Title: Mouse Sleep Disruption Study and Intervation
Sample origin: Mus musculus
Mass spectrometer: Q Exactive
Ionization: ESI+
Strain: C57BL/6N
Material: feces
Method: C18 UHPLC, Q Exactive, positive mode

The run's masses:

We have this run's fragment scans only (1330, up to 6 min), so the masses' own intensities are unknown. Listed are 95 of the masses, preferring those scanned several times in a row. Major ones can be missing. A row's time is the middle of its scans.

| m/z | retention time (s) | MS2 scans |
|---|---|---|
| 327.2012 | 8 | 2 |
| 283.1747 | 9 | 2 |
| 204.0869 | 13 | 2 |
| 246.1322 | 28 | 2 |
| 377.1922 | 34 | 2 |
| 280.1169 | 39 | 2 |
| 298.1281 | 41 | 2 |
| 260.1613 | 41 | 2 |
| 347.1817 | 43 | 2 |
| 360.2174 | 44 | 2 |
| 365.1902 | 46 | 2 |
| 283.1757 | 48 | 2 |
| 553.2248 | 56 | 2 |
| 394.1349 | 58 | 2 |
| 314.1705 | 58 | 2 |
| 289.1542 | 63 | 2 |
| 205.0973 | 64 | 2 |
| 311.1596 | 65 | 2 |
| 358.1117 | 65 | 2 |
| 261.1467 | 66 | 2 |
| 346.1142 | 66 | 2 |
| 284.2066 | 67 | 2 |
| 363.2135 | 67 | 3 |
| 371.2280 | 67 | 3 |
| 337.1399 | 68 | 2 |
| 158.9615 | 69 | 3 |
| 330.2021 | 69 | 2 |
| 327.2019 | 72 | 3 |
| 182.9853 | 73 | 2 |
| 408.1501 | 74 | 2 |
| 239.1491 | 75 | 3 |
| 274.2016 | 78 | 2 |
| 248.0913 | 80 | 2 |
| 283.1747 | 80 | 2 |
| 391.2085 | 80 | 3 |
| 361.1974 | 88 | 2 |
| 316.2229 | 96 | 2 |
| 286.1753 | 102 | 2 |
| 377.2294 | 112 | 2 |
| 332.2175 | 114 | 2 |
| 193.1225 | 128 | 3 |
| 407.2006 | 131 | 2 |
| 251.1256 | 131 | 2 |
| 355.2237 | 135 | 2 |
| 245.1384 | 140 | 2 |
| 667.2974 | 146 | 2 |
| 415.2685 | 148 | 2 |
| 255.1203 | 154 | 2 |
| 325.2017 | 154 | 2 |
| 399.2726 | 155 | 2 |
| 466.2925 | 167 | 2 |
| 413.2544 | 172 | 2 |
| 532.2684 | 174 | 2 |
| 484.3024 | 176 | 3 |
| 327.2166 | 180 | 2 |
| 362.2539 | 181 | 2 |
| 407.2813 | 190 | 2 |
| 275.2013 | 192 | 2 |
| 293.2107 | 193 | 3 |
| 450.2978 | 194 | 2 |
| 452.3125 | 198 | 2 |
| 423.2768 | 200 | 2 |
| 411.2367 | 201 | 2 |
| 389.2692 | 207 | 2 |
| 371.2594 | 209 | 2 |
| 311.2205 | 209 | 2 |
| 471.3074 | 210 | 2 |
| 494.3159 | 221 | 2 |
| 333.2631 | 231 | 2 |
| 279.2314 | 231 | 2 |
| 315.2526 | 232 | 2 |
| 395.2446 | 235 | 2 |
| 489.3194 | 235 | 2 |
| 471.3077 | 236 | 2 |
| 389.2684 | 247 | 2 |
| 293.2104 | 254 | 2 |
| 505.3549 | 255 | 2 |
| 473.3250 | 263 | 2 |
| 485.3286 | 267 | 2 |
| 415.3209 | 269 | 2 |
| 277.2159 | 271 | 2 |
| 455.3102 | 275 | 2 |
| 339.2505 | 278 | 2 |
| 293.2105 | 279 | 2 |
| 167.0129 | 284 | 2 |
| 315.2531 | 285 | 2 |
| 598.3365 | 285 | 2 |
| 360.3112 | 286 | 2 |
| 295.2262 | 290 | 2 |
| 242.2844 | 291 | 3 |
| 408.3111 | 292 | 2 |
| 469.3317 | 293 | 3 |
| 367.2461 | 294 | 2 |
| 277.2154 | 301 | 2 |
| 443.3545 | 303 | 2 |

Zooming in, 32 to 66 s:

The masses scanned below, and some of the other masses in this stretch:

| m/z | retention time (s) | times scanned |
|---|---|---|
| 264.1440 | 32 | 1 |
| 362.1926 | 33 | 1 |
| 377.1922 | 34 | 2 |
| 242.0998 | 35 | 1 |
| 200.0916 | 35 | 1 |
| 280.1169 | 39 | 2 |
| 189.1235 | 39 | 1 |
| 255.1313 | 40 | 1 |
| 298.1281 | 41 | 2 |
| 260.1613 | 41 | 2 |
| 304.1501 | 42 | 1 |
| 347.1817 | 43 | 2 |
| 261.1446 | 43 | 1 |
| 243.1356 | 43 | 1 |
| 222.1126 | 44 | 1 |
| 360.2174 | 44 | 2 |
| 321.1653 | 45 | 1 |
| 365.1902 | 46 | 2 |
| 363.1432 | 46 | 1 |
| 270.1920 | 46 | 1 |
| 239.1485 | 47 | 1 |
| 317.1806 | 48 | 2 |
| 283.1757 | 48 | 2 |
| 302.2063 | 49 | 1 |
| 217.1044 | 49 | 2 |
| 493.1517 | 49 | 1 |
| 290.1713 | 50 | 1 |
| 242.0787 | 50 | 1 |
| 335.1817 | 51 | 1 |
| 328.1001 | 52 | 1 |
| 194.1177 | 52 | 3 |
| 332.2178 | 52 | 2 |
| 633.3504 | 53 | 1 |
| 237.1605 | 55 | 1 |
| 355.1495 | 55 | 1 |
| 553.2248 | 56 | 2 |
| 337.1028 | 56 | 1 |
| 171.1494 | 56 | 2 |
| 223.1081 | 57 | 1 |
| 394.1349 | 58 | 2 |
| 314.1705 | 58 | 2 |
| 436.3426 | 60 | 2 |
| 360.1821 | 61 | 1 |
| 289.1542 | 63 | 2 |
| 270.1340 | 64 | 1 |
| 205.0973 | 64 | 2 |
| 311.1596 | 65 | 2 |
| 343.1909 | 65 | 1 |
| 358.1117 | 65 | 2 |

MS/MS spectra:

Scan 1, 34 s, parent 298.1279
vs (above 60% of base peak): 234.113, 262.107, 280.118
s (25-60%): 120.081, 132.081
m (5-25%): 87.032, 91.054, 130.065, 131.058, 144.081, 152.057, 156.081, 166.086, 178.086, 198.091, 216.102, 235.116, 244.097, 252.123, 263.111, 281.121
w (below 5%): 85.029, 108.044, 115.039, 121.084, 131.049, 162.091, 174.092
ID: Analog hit: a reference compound | O=CC(NC(Cc1ccccc1)C(=O)O)C(O)C(O)C(O)CO | [M+H]+ | delta -30.0106 | -CH2O. That gives C14H19NO6 ([M+H]+). Treat the relationship as a lead only.
Annotated peaks: 280.118: C14H18NO5+ (loss of H2O); 262.107: C14H16NO4+ (loss of 2 H2O); 252.123: C13H18NO4+ (loss of CH2O2); 244.097: C14H14NO3+ (loss of 3 H2O); 234.113: C13H16NO3+ (loss of CH2O2 + H2O); 216.102: C13H14NO2+; 198.091: C13H12NO+; 178.086: C10H12NO2+; 174.092: C11H12NO+; 166.086: C9H12NO2+; 162.091: C10H12NO+; 156.081: C11H10N+; 144.081: C10H10N+; 132.081: C9H10N+; 131.049: C9H7O+; 130.065: C9H8N+; 120.081: C8H10N+; 91.054: C7H7+; 85.029: C4H5O2+

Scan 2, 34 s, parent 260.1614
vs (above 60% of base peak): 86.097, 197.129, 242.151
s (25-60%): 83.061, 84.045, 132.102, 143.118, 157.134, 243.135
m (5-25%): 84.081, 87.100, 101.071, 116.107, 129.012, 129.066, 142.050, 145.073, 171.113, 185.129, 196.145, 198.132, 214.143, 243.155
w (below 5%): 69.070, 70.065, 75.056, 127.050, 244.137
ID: Likely formula C11H21N3O4 ([M+H]+, ion C11H22N3O4+). (p = 0.98). Likely class: Carboxylic acids and derivatives.
Annotated peaks: 243.135: C11H19N2O4+ (loss of NH3); 242.151: C11H20N3O3+ (loss of H2O); 197.129: C10H17N2O2+ (loss of CH5NO2); 196.145: C10H18N3O+ (loss of CH2O2 + H2O); 185.129: C9H17N2O2+ (loss of C2H5NO2); 171.113: C8H15N2O2+ (loss of C3H7NO2); 157.134: C8H17N2O+; 143.118: C7H15N2O+; 142.050: C6H8NO3+; 132.102: C6H14NO2+; 129.066: C5H9N2O2+; 127.050: C5H7N2O2+; 116.107: C6H14NO+; 101.071: C4H9N2O+; 86.097: C5H12N+; 84.081: C5H10N+; 84.045: C4H6NO+; 83.061: C4H7N2+; 70.065: C4H8N+; 69.070: C5H9+
Ranked candidates for C11H21N3O4 [M+H]+: Gln-Ile, CCC(C)C(NC(=O)C(N)CCC(N)=O)C(=O)O: 10%; Gln-Leu, CC(C)CC(NC(=O)C(N)CCC(N)=O)C(=O)O: 6%; other: 84%

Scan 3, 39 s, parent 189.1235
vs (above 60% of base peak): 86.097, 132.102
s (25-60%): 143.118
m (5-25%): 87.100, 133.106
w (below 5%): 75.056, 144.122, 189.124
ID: Likely formula C8H16N2O3 ([M+H]+, ion C8H17N2O3+). (p = 0.97). Likely class: Carboxylic acids and derivatives.
Annotated peaks: 189.124: C8H17N2O3+ precursor; 143.118: C7H15N2O+ (loss of CH2O2); 132.102: C6H14NO2+ (loss of C2H3NO); 86.097: C5H12N+; 75.056: C2H7N2O+
Ranked candidates for C8H16N2O3 [M+H]+: Gly-Ile, CCC(C)C(NC(=O)CN)C(=O)O: 15%; Gly-Leu, CC(C)CC(NC(=O)CN)C(=O)O: 12%; other: 73%

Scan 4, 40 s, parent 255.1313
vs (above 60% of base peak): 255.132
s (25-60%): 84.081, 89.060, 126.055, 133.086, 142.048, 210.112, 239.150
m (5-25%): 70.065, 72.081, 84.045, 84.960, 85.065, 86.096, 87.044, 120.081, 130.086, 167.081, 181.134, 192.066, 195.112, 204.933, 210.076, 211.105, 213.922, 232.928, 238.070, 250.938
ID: Likely formula C10H20N2O4 ([M+Na]+, ion C10H20N2NaO4+). (p = 0.93). Likely class: Carboxylic acids and derivatives.
Annotated peaks: 255.132: C10H20N2NaO4+ precursor; 211.105: C8H16N2NaO3+ (loss of C2H4O); 195.112: C10H15N2O2+; 181.134: C10H17N2O+; 167.081: C8H11N2O2+; 142.048: C4H9NNaO3+; 133.086: C6H13O3+; 130.086: C6H12NO2+; 126.055: C6H8NO2+; 120.081: C8H10N+; 89.060: C4H9O2+; 87.044: C4H7O2+; 86.096: C5H12N+; 85.065: C5H9O+; 84.081: C5H10N+; 84.045: C4H6NO+; 72.081: C4H10N+; 70.065: C4H8N+

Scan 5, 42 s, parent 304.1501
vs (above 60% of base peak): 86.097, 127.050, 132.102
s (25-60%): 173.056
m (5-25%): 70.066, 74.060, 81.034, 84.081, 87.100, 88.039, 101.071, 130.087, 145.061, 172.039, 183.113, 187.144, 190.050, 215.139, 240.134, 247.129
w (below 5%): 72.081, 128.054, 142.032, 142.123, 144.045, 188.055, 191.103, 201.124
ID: Likely formula C12H21N3O6 ([M+H]+, ion C12H22N3O6+). (p = 0.97).
Annotated peaks: 247.129: C10H19N2O5+ (loss of C2H3NO); 240.134: C11H18N3O3+ (loss of CH2O2 + H2O); 215.139: C10H19N2O3+ (loss of C2H3NO3); 191.103: C7H15N2O4+; 190.050: C10H8NO3+; 188.055: C7H10NO5+; 187.144: C9H19N2O2+; 183.113: C9H15N2O2+; 173.056: C6H9N2O4+; 172.039: C10H6NO2+; 145.061: C5H9N2O3+; 144.045: C9H6NO+; 132.102: C6H14NO2+; 130.087: C6H12NO2+; 127.050: C5H7N2O2+; 101.071: C4H9N2O+; 88.039: C3H6NO2+; 86.097: C5H12N+; 84.081: C5H10N+; 81.034: C5H5O+; 74.060: C3H8NO+; 72.081: C4H10N+; 70.066: C4H8N+
Ranked candidates for C12H21N3O6 [M+H]+: Gly-Asp-Leu, CC(C)CC(NC(=O)C(CC(=O)O)NC(=O)CN)C(=O)O: 11%; Gly-Asp-Ile, CCC(C)C(NC(=O)C(CC(=O)O)NC(=O)CN)C(=O)O: 11%; other: 78%

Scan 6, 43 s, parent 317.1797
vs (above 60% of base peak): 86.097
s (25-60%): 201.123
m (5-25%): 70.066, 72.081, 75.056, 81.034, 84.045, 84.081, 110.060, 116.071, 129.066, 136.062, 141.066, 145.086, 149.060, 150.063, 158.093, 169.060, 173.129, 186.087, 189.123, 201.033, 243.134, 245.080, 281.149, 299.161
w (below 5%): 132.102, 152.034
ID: Likely formula C13H24N4O5 ([M+H]+, ion C13H25N4O5+). (p = 0.80).
Annotated peaks: 243.134: C11H19N2O4+ (loss of C2H6N2O); 201.123: C9H17N2O3+; 189.123: C8H17N2O3+; 186.087: C7H12N3O3+; 173.129: C8H17N2O2+; 169.060: C7H9N2O3+; 158.093: C6H12N3O2+; 149.060: C9H9O2+; 145.086: C7H13O3+; 141.066: C6H9N2O2+; 129.066: C5H9N2O2+; 116.071: C5H10NO2+; 110.060: C6H8NO+; 86.097: C5H12N+; 84.081: C5H10N+; 84.045: C4H6NO+; 81.034: C5H5O+; 75.056: C2H7N2O+; 72.081: C4H10N+; 70.066: C4H8N+

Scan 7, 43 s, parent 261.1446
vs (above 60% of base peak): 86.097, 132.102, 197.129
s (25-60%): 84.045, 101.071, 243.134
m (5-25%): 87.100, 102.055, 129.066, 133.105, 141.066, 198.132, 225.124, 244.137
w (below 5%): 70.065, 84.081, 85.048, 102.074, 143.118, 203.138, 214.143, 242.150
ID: Likely formula C11H20N2O5 ([M+H]+, ion C11H21N2O5+). (p = 0.97). Likely class: Carboxylic acids and derivatives.
Annotated peaks: 243.134: C11H19N2O4+ (loss of H2O); 225.124: C11H17N2O3+ (loss of 2 H2O); 197.129: C10H17N2O2+ (loss of CH2O2 + H2O); 141.066: C6H9N2O2+; 132.102: C6H14NO2+; 129.066: C5H9N2O2+; 102.055: C4H8NO2+; 101.071: C4H9N2O+; 86.097: C5H12N+; 84.045: C4H6NO+
Ranked candidates for C11H20N2O5 [M+H]+: glutamylisoleucine, CCC(C)C(NC(=O)C(N)CCC(=O)O)C(=O)O: 43%; Glu-Leu, CC(C)CC(NC(=O)C(N)CCC(=O)O)C(=O)O: 3%; gamma-Glu-Ile, CCC(C)C(NC(=O)CCC(N)C(=O)O)C(=O)O: 3%; other: 51%

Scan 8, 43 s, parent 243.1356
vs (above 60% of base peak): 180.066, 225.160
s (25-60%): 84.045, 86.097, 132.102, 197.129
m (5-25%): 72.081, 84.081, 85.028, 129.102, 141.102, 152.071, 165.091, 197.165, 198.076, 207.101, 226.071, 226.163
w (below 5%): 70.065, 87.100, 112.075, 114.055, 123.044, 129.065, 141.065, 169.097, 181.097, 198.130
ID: Elutes with scan 2, and together they fit one molecule, C11H21N3O4, as [M+H]+ there and [M+H-NH3]+ here. So this ion is probably C11H19N2O4+.
Annotated peaks: 198.076: C9H12NO4+ (loss of C2H7N); 197.129: C10H17N2O2+ (loss of CH2O2); 180.066: C9H10NO3+; 165.091: C10H13O2+ (loss of CH6N2O2); 152.071: C8H10NO2+ (loss of C3H9NO2); 141.102: C7H13N2O+; 132.102: C6H14NO2+; 129.102: C6H13N2O+; 114.055: C5H8NO2+; 112.075: C6H10NO+; 86.097: C5H12N+; 85.028: C4H5O2+; 84.081: C5H10N+; 84.045: C4H6NO+; 72.081: C4H10N+; 70.065: C4H8N+

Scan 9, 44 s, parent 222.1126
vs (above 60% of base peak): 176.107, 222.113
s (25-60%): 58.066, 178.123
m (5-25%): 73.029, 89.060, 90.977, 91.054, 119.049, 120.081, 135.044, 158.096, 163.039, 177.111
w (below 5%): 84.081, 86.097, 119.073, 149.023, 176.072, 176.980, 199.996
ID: Likely formula C12H15NO3 ([M+H]+, ion C12H16NO3+). (p = 0.89).
Annotated peaks: 222.113: C12H16NO3+ precursor; 178.123: C11H16NO+ (loss of CO2); 176.107: C11H14NO+ (loss of CH2O2); 163.039: C9H7O3+ (loss of C3H9N); 158.096: C11H12N+ (loss of CH2O2 + H2O); 149.023: C8H5O3+ (loss of C4H11N); 135.044: C8H7O2+ (loss of C4H9NO); 120.081: C8H10N+; 119.049: C8H7O+; 91.054: C7H7+; 73.029: C3H5O2+; 58.066: C3H8N+

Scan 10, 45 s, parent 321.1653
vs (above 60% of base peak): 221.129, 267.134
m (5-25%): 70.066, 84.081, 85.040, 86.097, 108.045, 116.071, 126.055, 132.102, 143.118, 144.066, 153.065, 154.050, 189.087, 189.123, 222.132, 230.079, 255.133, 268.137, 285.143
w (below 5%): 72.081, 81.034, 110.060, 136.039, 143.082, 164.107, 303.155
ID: Likely formula C13H24N2O7 ([M+H]+, ion C13H25N2O7+). (p = 0.94).
Annotated peaks: 303.155: C13H23N2O6+ (loss of H2O); 285.143: C13H21N2O5+ (loss of 2 H2O); 267.134: C13H19N2O4+ (loss of 3 H2O); 255.133: C12H19N2O4+; 221.129: C12H17N2O2+; 189.123: C8H17N2O3+; 189.087: C7H13N2O4+; 154.050: C7H8NO3+; 153.065: C7H9N2O2+; 144.066: C6H10NO3+; 143.118: C7H15N2O+; 143.082: C6H11N2O2+; 136.039: C7H6NO2+; 132.102: C6H14NO2+; 126.055: C6H8NO2+; 116.071: C5H10NO2+; 110.060: C6H8NO+; 108.045: C6H6NO+; 86.097: C5H12N+; 85.040: C3H5N2O+; 84.081: C5H10N+; 81.034: C5H5O+; 70.066: C4H8N+

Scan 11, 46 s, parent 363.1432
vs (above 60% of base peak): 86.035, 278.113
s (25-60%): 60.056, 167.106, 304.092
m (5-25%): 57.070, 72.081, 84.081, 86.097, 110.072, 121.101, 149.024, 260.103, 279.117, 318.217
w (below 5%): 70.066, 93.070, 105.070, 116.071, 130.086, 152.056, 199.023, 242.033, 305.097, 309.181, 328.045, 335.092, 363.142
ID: By mass alone: 86.097 C5H12N+, 84.081 C5H10N+, 72.081 C4H10N+, 57.070 C4H9+. Possible markers: 86.097 (leucine or isoleucine immonium).

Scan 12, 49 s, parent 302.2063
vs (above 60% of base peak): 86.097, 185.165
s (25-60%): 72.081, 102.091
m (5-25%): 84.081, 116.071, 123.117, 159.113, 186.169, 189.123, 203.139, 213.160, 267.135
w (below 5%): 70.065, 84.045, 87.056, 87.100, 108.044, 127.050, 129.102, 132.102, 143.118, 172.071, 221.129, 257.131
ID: Likely formula C14H27N3O4 ([M+H]+, ion C14H28N3O4+). (p = 0.97). Likely class: Polypeptides.
Annotated peaks: 221.129: C12H17N2O2+; 213.160: C11H21N2O2+ (loss of C3H7NO2); 203.139: C9H19N2O3+ (loss of C5H9NO); 189.123: C8H17N2O3+; 185.165: C10H21N2O+; 159.113: C7H15N2O2+; 123.117: C9H15+; 116.071: C5H10NO2+; 102.091: C5H12NO+; 86.097: C5H12N+; 84.081: C5H10N+; 72.081: C4H10N+; 70.065: C4H8N+
Ranked candidates for C14H27N3O4 [M+H]+: Ile-Val-Ala, CCC(C)C(N)C(=O)NC(C(=O)NC(C)C(=O)O)C(C)C: 6%; Val-Ile-Ala, CCC(C)C(NC(=O)C(N)C(C)C)C(=O)NC(C)C(=O)O: 4%; other: 90%

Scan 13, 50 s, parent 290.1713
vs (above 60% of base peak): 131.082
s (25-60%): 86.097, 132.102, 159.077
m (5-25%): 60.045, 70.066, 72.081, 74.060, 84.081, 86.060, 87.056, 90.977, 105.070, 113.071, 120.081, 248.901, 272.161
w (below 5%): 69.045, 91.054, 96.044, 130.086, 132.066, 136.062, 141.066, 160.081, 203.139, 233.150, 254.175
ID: Likely formula C12H23N3O5 ([M+H]+, ion C12H24N3O5+). (p = 0.97). Likely class: Carboxylic acids and derivatives.
Annotated peaks: 272.161: C12H22N3O4+ (loss of H2O); 159.077: C6H11N2O3+; 132.102: C6H14NO2+; 131.082: C5H11N2O2+; 120.081: C8H10N+; 113.071: C5H9N2O+; 105.070: C8H9+; 87.056: C3H7N2O+; 86.097: C5H12N+; 86.060: C4H8NO+; 84.081: C5H10N+; 74.060: C3H8NO+; 72.081: C4H10N+; 70.066: C4H8N+; 60.045: C2H6NO+
Ranked candidates for C12H23N3O5 [M+H]+: Gly-Thr-Leu, CC(C)CC(NC(=O)C(NC(=O)CN)C(C)O)C(=O)O: 15%; Gly-Thr-Ile, CCC(C)C(NC(=O)C(NC(=O)CN)C(C)O)C(=O)O: 3%; other: 82%

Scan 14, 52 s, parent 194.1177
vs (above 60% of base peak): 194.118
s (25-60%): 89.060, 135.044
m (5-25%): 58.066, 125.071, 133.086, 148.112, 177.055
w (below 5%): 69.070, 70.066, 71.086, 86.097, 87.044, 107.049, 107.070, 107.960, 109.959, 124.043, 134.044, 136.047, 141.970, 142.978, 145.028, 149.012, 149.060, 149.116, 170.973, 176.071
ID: Composition C11H16NO2+; not identified further. (p = 0.93).
Annotated peaks: 194.118: C11H16NO2+ precursor; 149.060: C9H9O2+ (loss of C2H7N); 148.112: C10H14N+ (loss of CH2O2); 135.044: C8H7O2+ (loss of C3H9N); 107.049: C7H7O+ (loss of C4H9NO); 87.044: C4H7O2+; 86.097: C5H12N+; 70.066: C4H8N+; 58.066: C3H8N+
Ranked candidates for C11H16NO2 [M]+: (4-carboxyphenyl)methyl-trimethylazanium, C[N+](C)(C)Cc1ccc(C(=O)O)cc1: 10%; other: 90%

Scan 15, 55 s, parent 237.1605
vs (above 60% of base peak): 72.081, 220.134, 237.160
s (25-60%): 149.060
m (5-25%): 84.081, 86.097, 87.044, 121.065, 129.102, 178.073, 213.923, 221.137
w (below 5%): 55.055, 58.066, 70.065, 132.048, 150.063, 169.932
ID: Likely formula C13H20N2O2 ([M+H]+, ion C13H21N2O2+). (p = 0.96).
Annotated peaks: 237.160: C13H21N2O2+ precursor; 220.134: C13H18NO2+ (loss of NH3); 149.060: C9H9O2+ (loss of C4H12N2); 129.102: C6H13N2O+; 121.065: C8H9O+; 87.044: C4H7O2+; 86.097: C5H12N+; 84.081: C5H10N+; 72.081: C4H10N+
Ranked candidates for C13H20N2O2 [M+H]+: N-(4-aminobutyl)-3-(4-hydroxyphenyl)propanimidic acid, NCCCCNC(=O)CCc1ccc(O)cc1: 25%; NCCCCNC(=O)CCc1cccc(O)c1 (in silico): 10%; N-(4-aminobutyl)-3-(2-hydroxyphenyl)propanamide, NCCCCNC(=O)CCc1ccccc1O: 8%; other: 57%

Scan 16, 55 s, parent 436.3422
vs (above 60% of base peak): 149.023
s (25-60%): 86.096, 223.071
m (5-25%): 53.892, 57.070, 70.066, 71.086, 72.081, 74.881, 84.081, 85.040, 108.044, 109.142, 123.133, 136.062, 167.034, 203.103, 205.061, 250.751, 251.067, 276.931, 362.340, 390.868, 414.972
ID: Composition C26H46NO4+; not identified further. (p = 0.90).
Annotated peaks: 167.034: C8H7O4+; 149.023: C8H5O3+; 108.044: C6H6NO+; 86.096: C5H12N+; 84.081: C5H10N+; 72.081: C4H10N+; 71.086: C5H11+; 70.066: C4H8N+; 57.070: C4H9+
Ranked candidates for C26H42O4 [M+NH4]+: Dinonyl phthalate, CCCCCCCCCOC(=O)c1ccccc1C(=O)OCCCCCCCCC: 10%; Octyl decyl phthalate, CCCCCCCCCCOC(=O)c1ccccc1C(=O)OCCCCCCCC: 4%; 2-octadecoxycarbonylbenzoic acid, CCCCCCCCCCCCCCCCCCOC(=O)c1ccccc1C(=O)O: 4%; other: 82%

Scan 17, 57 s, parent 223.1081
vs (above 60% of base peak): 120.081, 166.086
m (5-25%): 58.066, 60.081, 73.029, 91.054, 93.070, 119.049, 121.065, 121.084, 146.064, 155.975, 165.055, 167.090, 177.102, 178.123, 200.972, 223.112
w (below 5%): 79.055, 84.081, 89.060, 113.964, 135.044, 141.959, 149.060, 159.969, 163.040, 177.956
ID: Glycyl-L-phenylalanine, C11H14N2O3, [M+H]+, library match (level 2). SMILES N(C(=O)CN)C(Cc1ccccc1)C(=O)O Isomers are not excluded. (Organic acids and derivatives > Carboxylic acids and derivatives).
Annotated peaks: 177.102: C10H13N2O+ (loss of CH2O2); 166.086: C9H12NO2+ (piece *NC(Cc1ccccc1)C(=O)O); 165.055: C9H9O3+ (loss of C2H6N2); 163.040: C9H7O3+ (loss of C2H8N2); 149.060: C9H9O2+ (piece *C(Cc1ccccc1)C(=O)O); 135.044: C8H7O2+ (loss of C3H8N2O); 121.065: C8H9O+; 120.081: C8H10N+ phenylalanine immonium; 119.049: C8H7O+; 93.070: C7H9+ (piece *Cc1ccccc1); 91.054: C7H7+ benzyl/tropylium; 84.081: C5H10N+; 79.055: C6H7+ (piece *c1ccccc1); 60.081: C3H10N+; 58.066: C3H8N+

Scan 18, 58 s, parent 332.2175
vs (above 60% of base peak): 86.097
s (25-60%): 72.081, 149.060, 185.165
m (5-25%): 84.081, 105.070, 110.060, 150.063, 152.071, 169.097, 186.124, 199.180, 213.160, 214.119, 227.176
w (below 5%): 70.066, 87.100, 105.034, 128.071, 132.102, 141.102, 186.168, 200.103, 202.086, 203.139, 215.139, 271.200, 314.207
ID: Likely formula C15H29N3O5 ([M+H]+, ion C15H30N3O5+). (p = 0.96).
Annotated peaks: 227.176: C12H23N2O2+; 215.139: C10H19N2O3+; 214.119: C9H16N3O3+; 213.160: C11H21N2O2+; 203.139: C9H19N2O3+; 199.180: C11H23N2O+; 186.124: C8H16N3O2+; 185.165: C10H21N2O+; 169.097: C8H13N2O2+; 152.071: C8H10NO2+; 149.060: C9H9O2+; 141.102: C7H13N2O+; 132.102: C6H14NO2+; 110.060: C6H8NO+; 105.070: C8H9+; 86.097: C5H12N+; 84.081: C5H10N+; 72.081: C4H10N+

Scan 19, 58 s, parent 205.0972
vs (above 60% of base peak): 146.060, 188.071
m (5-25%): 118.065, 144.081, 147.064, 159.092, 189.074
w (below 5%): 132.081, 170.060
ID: Tryptophan, C11H12N2O2, [M+H]+, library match (level 2). SMILES NC(Cc1c[nH]c2ccccc12)C(=O)O Ambiguous: O=C(O)CNCc1c[nH]c2ccccc12 fits too. Compound class: Organoheterocyclic compounds > Indoles and derivatives.
Annotated peaks: 188.071: C11H10NO2+ (loss of NH3); 170.060: C11H8NO+ (loss of H2O + NH3); 159.092: C10H11N2+ (loss of CH2O2); 146.060: C9H8NO+ (loss of C2H5NO); 144.081: C10H10N+ (loss of CH3NO2); 132.081: C9H10N+ (loss of C2H3NO2); 118.065: C8H8N+ (loss of C3H5NO2)

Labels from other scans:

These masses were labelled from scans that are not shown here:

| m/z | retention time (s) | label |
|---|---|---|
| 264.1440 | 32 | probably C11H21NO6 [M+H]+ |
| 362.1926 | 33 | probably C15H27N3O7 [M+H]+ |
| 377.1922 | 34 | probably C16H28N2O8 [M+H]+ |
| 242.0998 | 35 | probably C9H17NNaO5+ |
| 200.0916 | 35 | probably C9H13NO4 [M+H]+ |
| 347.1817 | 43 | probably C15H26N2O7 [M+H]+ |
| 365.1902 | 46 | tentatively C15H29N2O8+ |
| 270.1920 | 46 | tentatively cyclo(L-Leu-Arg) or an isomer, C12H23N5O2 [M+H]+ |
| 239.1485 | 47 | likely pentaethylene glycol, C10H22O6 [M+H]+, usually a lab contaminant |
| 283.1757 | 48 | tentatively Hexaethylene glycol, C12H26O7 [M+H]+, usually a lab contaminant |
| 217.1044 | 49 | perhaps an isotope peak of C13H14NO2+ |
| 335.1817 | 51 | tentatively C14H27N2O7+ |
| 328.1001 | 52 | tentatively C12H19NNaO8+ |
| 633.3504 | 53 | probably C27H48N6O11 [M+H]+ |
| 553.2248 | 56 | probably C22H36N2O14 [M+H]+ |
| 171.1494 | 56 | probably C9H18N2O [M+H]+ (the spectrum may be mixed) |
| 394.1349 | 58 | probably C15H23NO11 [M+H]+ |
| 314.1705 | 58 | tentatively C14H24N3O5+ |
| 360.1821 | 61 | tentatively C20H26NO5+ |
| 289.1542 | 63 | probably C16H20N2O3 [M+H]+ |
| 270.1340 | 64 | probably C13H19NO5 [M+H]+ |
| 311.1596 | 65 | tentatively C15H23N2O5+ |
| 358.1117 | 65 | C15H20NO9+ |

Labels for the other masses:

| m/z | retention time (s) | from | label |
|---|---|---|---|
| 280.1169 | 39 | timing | probably [M+H-H2O]+ of the molecule that gives 298.1281 (C14H19NO6) |
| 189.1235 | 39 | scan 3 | probably C8H16N2O3 [M+H]+ |
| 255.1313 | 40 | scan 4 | probably C10H20N2O4 [M+Na]+ |
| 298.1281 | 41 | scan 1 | probably C14H19NO6 [M+H]+ |
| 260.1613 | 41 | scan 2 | probably C11H21N3O4 [M+H]+ |
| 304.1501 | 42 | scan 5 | probably C12H21N3O6 [M+H]+ |
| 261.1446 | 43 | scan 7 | probably C11H20N2O5 [M+H]+ |
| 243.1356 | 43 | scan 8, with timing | probably [M+H-NH3]+ of the molecule that gives 260.1613 (C11H21N3O4) |
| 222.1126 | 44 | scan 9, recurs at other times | probably C12H15NO3 [M+H]+ (perhaps background, or a peak's tail) |
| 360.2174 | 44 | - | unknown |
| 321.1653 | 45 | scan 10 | probably C13H24N2O7 [M+H]+ |
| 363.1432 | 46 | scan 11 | unknown |
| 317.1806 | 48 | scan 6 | probably C13H24N4O5 [M+H]+ |
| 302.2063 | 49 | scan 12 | probably C14H27N3O4 [M+H]+ |
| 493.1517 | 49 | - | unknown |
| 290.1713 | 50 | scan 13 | probably C12H23N3O5 [M+H]+ |
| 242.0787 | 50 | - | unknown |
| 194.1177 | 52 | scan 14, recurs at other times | C11H16NO2+ (perhaps background, or a peak's tail) |
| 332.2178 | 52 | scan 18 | probably C15H29N3O5 [M+H]+ |
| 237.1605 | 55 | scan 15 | probably C13H20N2O2 [M+H]+ |
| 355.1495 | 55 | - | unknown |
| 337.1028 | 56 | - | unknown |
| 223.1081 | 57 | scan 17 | putatively Glycyl-L-phenylalanine, C11H14N2O3 [M+H]+ |
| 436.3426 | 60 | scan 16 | C26H46NO4+ |
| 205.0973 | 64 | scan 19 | putatively Tryptophan or an isomer, C11H12N2O2 [M+H]+ |
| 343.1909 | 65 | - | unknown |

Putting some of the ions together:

- At 41 s, 2 masses probably come from one molecule, C14H19NO6: 298.1281 [M+H]+ and 280.1169 [M+H-H2O]+.
- At 41 s, 2 masses probably come from one molecule, C11H21N3O4: 260.1613 [M+H]+ and 243.1356 [M+H-NH3]+.